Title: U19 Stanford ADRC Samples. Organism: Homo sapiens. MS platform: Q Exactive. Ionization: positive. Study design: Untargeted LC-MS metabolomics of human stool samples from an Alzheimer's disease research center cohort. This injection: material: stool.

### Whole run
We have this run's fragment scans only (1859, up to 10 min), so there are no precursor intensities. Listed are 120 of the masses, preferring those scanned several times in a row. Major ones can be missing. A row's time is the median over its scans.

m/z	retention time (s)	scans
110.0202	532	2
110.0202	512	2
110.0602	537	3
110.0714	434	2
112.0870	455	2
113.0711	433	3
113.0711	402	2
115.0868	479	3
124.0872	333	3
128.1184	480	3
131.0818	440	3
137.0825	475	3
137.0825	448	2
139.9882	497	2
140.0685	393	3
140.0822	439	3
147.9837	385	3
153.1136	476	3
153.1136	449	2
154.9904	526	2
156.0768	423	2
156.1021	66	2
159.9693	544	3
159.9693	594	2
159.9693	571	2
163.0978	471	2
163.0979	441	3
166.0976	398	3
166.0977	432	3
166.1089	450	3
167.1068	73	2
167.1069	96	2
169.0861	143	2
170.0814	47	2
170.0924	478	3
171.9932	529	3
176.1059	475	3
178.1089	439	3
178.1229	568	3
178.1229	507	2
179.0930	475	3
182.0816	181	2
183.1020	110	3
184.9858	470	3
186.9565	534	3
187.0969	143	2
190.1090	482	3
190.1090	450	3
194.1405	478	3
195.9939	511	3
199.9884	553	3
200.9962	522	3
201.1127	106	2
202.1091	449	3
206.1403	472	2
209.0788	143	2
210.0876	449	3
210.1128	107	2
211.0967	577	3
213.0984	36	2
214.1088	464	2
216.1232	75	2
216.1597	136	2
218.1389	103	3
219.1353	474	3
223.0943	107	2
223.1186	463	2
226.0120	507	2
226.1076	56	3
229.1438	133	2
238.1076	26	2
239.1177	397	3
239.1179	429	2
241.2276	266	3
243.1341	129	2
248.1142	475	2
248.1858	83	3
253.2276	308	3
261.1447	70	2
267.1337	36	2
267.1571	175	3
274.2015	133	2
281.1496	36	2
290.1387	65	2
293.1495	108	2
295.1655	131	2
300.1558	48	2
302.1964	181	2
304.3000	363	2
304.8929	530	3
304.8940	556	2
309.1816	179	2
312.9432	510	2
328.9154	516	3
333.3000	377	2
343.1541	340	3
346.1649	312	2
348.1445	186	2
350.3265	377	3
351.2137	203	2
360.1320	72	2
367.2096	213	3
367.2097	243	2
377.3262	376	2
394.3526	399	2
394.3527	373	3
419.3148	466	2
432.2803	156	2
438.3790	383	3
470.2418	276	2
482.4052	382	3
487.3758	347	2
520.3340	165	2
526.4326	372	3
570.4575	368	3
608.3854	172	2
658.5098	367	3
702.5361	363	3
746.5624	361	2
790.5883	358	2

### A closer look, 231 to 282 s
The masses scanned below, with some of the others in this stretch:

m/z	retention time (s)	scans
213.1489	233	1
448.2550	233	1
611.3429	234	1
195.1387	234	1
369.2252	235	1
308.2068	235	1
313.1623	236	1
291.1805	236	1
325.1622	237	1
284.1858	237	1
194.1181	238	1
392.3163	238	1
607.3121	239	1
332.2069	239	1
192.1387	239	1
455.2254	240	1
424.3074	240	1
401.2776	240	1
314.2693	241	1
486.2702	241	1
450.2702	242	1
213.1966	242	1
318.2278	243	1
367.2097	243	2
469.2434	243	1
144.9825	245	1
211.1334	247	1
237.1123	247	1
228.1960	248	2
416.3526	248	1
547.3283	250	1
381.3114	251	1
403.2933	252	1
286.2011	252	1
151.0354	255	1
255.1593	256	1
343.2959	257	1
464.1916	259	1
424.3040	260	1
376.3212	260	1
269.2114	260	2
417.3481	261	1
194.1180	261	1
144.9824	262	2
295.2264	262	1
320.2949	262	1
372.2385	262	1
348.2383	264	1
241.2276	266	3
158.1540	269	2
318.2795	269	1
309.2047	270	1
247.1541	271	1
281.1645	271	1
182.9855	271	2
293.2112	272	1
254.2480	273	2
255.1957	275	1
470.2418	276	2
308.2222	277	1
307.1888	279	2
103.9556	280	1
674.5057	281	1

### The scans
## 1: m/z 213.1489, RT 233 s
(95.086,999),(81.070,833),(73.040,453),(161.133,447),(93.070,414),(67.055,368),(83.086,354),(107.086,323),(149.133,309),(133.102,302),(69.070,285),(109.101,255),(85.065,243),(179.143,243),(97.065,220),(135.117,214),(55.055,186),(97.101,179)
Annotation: Peaks explained: 95.086 C7H11+, 81.070 C6H9+. The ion is C12H21O3+. Estimated probability 1.00.

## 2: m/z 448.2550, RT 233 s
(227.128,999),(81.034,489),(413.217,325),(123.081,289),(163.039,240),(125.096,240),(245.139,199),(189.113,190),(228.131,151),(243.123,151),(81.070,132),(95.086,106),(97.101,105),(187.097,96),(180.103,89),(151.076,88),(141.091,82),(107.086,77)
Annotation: Assigned ions: 227.128 C12H19O4+, 81.034 C5H5O+. Best ion formula, uncertain: C21H38NO9+.

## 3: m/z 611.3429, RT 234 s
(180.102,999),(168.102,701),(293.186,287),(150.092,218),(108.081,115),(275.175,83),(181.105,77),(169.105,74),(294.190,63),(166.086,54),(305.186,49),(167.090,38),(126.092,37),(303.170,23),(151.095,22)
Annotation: Fragment formulas: 293.186 C16H25N2O3+, 180.102 C10H14NO2+, 168.102 C9H14NO2+. Best ion formula, uncertain: C33H47N4O7+. Estimated probability 0.85. Likely class: Tetrapyrroles and derivatives.

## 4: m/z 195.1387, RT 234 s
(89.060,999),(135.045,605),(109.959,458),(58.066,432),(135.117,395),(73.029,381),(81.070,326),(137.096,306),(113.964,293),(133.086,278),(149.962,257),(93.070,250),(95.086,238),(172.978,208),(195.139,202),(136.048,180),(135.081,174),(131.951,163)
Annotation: Fragment formulas: 135.117 C10H15+, 73.029 C3H5O2+. Ion C12H19O2+, likely [M+H]+ of C12H18O2; structure open. Estimated probability 0.91.

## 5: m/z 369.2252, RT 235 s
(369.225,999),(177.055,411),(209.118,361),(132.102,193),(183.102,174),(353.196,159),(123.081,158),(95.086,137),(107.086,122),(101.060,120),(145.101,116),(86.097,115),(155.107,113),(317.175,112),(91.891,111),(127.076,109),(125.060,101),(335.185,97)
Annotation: Small ions: 132.102 C6H14NO2+, 123.081 C8H11O+, 107.086 C8H11+, 101.060 C5H9O2+, 95.086 C7H11+.

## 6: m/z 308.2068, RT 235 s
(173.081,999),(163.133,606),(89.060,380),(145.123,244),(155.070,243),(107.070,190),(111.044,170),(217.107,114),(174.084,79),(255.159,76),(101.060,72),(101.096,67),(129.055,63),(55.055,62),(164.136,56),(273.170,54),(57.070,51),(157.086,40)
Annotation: Fragment formulas: 163.133 C8H19O3+, 155.070 C8H11O3+, 145.123 C8H17O2+, 89.060 C4H9O2+. The ion is C14H30NO6+. Estimated probability 1.00.

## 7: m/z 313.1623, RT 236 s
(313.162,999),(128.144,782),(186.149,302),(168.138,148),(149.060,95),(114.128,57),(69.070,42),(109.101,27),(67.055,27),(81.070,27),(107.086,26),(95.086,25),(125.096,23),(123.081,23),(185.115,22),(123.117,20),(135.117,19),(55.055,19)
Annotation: The ion is C14H26NaO6+. This ion alone may not settle the call. Much of the strong signal is not assigned to this ion.

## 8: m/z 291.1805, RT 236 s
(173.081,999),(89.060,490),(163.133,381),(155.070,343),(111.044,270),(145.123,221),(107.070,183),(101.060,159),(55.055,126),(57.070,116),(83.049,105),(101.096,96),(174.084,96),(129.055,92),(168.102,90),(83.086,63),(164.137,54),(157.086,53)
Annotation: Ion C14H27O6+, likely [M+H]+ of C14H26O6; structure open. Estimated probability 0.98.
Possible structures for C14H26O6 [M+H]+ (probability): 6-[2-(2-butoxyethoxy)ethoxy]-6-oxohexanoic acid, CCCCOCCOCCOC(=O)CCCCC(=O)O (46%); other (54%)

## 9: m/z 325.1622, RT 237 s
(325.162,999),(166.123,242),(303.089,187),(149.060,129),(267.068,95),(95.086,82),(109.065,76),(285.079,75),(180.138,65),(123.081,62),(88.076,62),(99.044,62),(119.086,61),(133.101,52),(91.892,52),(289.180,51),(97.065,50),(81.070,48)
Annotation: Best ion formula, uncertain: C15H26NaO6+. This spectrum alone may not be enough to confirm it. Estimated probability 0.63.

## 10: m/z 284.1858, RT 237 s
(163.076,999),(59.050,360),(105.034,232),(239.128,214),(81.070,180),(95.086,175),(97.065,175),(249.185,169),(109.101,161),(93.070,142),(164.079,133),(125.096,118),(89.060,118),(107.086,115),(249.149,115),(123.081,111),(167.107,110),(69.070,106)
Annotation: Assigned ions: 105.034 C7H5O+, 59.050 C3H7O+. Ion C15H26NO4+, likely [M+NH4]+ of C15H22O4; structure open. Estimated probability 0.83.

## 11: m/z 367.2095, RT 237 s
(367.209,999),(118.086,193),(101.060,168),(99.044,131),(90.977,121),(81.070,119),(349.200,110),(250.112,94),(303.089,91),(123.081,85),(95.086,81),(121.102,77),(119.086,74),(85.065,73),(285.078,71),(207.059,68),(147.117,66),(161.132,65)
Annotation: Best ion formula, uncertain: C18H32NaO6+. A better scan would help confirm this. Estimated probability 0.72.

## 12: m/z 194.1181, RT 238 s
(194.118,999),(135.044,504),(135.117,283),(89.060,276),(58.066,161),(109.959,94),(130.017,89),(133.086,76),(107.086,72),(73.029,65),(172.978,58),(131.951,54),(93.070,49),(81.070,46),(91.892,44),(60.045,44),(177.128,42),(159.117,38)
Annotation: Ion C11H16NO2+, likely [M+H]+ of C11H15NO2; structure open. A better scan would help confirm this. Estimated probability 0.73.
Possible structures for C11H15NO2 [M+H]+ (probability): 1,3-Benzodioxolylbutanamine, CCC(N)Cc1ccc2c(c1)OCO2 (11%); CNC(C)Cc1cccc(C(=O)O)c1 (in silico) (3%); other (86%)

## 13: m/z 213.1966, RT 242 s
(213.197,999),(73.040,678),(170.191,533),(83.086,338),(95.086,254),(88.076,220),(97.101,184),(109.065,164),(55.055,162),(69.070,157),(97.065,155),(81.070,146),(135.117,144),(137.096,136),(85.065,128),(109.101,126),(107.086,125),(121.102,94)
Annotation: Assigned product ions: 170.191 C11H24N+, 97.101 C7H13+, 95.086 C7H11+, 88.076 C4H10NO+, 83.086 C6H11+, 73.040 C2H5N2O+. Ion C12H25N2O+, likely [M+H]+ of C12H24N2O; structure open. Estimated probability 0.76.
Possible structures for C12H24N2O [M+H]+ (probability): C=CCCCCCCCCCNC(N)=O (in silico) (20%); other (80%)

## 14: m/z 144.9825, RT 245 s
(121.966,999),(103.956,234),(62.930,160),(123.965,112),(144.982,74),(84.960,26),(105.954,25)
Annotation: Likely inorganic or metal-containing ion. Estimated probability 0.80.

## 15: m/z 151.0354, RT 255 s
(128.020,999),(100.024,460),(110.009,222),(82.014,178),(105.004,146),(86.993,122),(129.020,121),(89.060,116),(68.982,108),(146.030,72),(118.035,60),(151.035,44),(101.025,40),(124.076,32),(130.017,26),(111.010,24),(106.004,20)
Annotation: Probably not a sample metabolite as such: magnesium adduct ion, MgC5H7N2O2+. Estimated probability 0.79.

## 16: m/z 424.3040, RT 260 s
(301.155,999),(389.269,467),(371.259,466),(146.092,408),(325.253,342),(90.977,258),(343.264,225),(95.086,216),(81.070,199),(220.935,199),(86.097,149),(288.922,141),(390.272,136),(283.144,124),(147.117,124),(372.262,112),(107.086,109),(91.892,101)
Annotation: Small ions: 147.117 C11H15+, 146.092 C5H12N3O2+, 95.086 C7H11+, 86.097 C5H12N+, 81.070 C6H9+.

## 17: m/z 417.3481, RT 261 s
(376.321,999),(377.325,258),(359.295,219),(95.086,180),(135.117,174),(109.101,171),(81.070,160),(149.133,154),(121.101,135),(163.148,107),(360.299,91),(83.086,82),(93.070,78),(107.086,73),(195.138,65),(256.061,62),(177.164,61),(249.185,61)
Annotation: Ranked ion formulas (unconfirmed): C26H45N2O2+ 0.56. If right, neutral C26H44N2O2, [M+H]+. Assuming C26H45N2O2+: assigned product ions: 376.321 C24H42NO2+, 359.295 C24H39O2+, 135.117 C10H15+, 109.101 C8H13+, 95.086 C7H11+, 81.070 C6H9+.

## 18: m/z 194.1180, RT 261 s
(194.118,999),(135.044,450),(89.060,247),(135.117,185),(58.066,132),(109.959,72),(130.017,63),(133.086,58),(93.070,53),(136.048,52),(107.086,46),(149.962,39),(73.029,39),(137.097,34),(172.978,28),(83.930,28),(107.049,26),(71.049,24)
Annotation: Assigned ions: 135.117 C10H15+, 135.044 C8H7O2+, 58.066 C3H8N+. Best ion formula, uncertain: C11H16NO2+. Estimated probability 0.80.

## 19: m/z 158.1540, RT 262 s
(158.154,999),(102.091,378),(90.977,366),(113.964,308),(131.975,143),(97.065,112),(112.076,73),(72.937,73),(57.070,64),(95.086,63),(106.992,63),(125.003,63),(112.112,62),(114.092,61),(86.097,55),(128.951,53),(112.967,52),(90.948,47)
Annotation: The ion is C9H20NO+. A better scan would help confirm this.

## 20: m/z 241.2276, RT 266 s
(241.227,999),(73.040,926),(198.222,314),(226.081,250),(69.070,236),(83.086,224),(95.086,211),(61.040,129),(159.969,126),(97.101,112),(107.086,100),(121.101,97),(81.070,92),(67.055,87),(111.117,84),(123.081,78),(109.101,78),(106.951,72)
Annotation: Ion C14H29N2O+, likely [M+H]+ of C14H28N2O; structure open. Estimated probability 0.86.
Possible structures for C14H28N2O [M+H]+ (probability): 5,5-dipentyl-1,3-diazinan-2-one, CCCCCC1(CCCCC)CNC(=O)NC1 (8%); 4-undecylimidazolidin-2-one, CCCCCCCCCCCC1CNC(=O)N1 (8%); other (84%)

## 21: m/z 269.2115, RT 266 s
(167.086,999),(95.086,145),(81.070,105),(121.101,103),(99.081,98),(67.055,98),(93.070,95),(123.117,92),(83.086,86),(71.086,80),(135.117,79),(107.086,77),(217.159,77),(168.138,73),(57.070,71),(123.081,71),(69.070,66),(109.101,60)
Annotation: Assigned ions: 95.086 C7H11+, 81.070 C6H9+. The ion is C16H29O3+. Much of the strong signal is not assigned to this ion.

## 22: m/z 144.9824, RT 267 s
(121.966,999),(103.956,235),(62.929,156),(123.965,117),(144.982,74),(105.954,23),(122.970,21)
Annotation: Likely inorganic or metal-containing ion. Estimated probability 0.80.

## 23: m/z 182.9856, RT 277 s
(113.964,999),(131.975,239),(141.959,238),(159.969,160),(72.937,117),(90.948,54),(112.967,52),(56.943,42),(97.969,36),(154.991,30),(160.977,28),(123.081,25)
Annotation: Likely inorganic or metal-containing ion. Estimated probability 0.80.

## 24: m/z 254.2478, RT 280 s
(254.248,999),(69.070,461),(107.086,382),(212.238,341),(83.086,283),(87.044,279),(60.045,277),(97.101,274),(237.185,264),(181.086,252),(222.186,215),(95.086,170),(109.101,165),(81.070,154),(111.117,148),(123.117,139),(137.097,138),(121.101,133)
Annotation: Fragments: 212.238 C14H30N+, 107.086 C8H11+, 69.070 C5H9+. Ion C16H32NO+, likely [M+H]+ of C16H31NO; structure open. Estimated probability 0.75.

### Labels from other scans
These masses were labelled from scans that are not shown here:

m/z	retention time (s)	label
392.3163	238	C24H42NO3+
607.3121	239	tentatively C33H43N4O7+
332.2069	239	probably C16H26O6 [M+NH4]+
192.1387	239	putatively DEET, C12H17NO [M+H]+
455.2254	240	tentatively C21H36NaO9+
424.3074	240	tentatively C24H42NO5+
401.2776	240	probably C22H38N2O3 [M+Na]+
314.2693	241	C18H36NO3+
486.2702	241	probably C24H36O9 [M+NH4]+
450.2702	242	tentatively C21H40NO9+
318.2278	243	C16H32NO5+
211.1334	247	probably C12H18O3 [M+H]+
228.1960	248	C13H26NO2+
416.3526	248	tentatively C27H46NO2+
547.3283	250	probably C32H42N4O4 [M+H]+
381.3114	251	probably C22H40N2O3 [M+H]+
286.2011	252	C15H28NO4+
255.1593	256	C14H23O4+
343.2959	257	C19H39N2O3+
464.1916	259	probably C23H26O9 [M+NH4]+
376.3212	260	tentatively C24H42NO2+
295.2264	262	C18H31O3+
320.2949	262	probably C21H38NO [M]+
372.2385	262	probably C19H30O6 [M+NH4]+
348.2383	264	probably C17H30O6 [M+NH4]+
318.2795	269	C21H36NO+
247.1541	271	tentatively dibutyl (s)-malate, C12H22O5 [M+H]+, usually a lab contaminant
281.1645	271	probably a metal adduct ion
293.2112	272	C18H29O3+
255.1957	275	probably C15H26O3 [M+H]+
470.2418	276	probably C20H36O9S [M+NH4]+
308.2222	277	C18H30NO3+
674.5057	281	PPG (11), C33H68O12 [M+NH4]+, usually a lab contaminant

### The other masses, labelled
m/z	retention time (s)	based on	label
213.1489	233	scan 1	C12H21O3+
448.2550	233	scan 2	tentatively C21H38NO9+
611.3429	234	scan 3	tentatively C33H47N4O7+
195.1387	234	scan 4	probably C12H18O2 [M+H]+
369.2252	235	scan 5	unlabelled
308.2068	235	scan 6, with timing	probably [M+NH4]+ of the molecule that gives 291.1805 (C14H26O6)
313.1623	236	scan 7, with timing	probably [M+Na]+ of the molecule that gives 291.1805 (C14H26O6)
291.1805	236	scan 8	probably C14H26O6 [M+H]+
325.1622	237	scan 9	tentatively C15H26NaO6+
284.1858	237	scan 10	probably C15H22O4 [M+NH4]+
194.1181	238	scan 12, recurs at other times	probably C11H15NO2 [M+H]+ (perhaps background, or a peak's tail)
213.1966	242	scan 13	probably C12H24N2O [M+H]+
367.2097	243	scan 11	tentatively C18H32NaO6+
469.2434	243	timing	probably [M+H]+ of the molecule that gives 486.2702 (C24H36O9)
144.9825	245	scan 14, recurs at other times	probably an inorganic or metal-containing ion (perhaps background, or a peak's tail)
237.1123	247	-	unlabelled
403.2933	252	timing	probably [M+Na]+ of the molecule that gives 381.3114 (C22H40N2O3)
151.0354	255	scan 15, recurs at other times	probably a magnesium adduct ion (perhaps background, or a peak's tail)
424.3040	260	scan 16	unlabelled
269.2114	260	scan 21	probably C16H29O3+ (the spectrum may be mixed)
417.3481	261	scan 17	unlabelled
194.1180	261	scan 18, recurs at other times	tentatively C11H16NO2+ (perhaps background, or a peak's tail)
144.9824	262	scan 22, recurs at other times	probably an inorganic or metal-containing ion (perhaps background, or a peak's tail)
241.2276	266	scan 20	probably C14H28N2O [M+H]+
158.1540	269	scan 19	probably C9H20NO+
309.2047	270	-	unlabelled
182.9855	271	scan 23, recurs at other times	probably an inorganic or metal-containing ion (perhaps background, or a peak's tail)
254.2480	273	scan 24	probably C16H31NO [M+H]+
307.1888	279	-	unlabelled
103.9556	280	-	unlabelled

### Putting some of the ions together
- At 236 s, 3 masses probably come from one molecule, C14H26O6: 291.1805 [M+H]+, 313.1623 [M+Na]+ and 308.2068 [M+NH4]+.
- At 241 s, 2 masses probably come from one molecule, C24H36O9: 486.2702 [M+NH4]+ and 469.2434 [M+H]+.
- At 251 s, 2 masses probably come from one molecule, C22H40N2O3: 381.3114 [M+H]+ and 403.2933 [M+Na]+.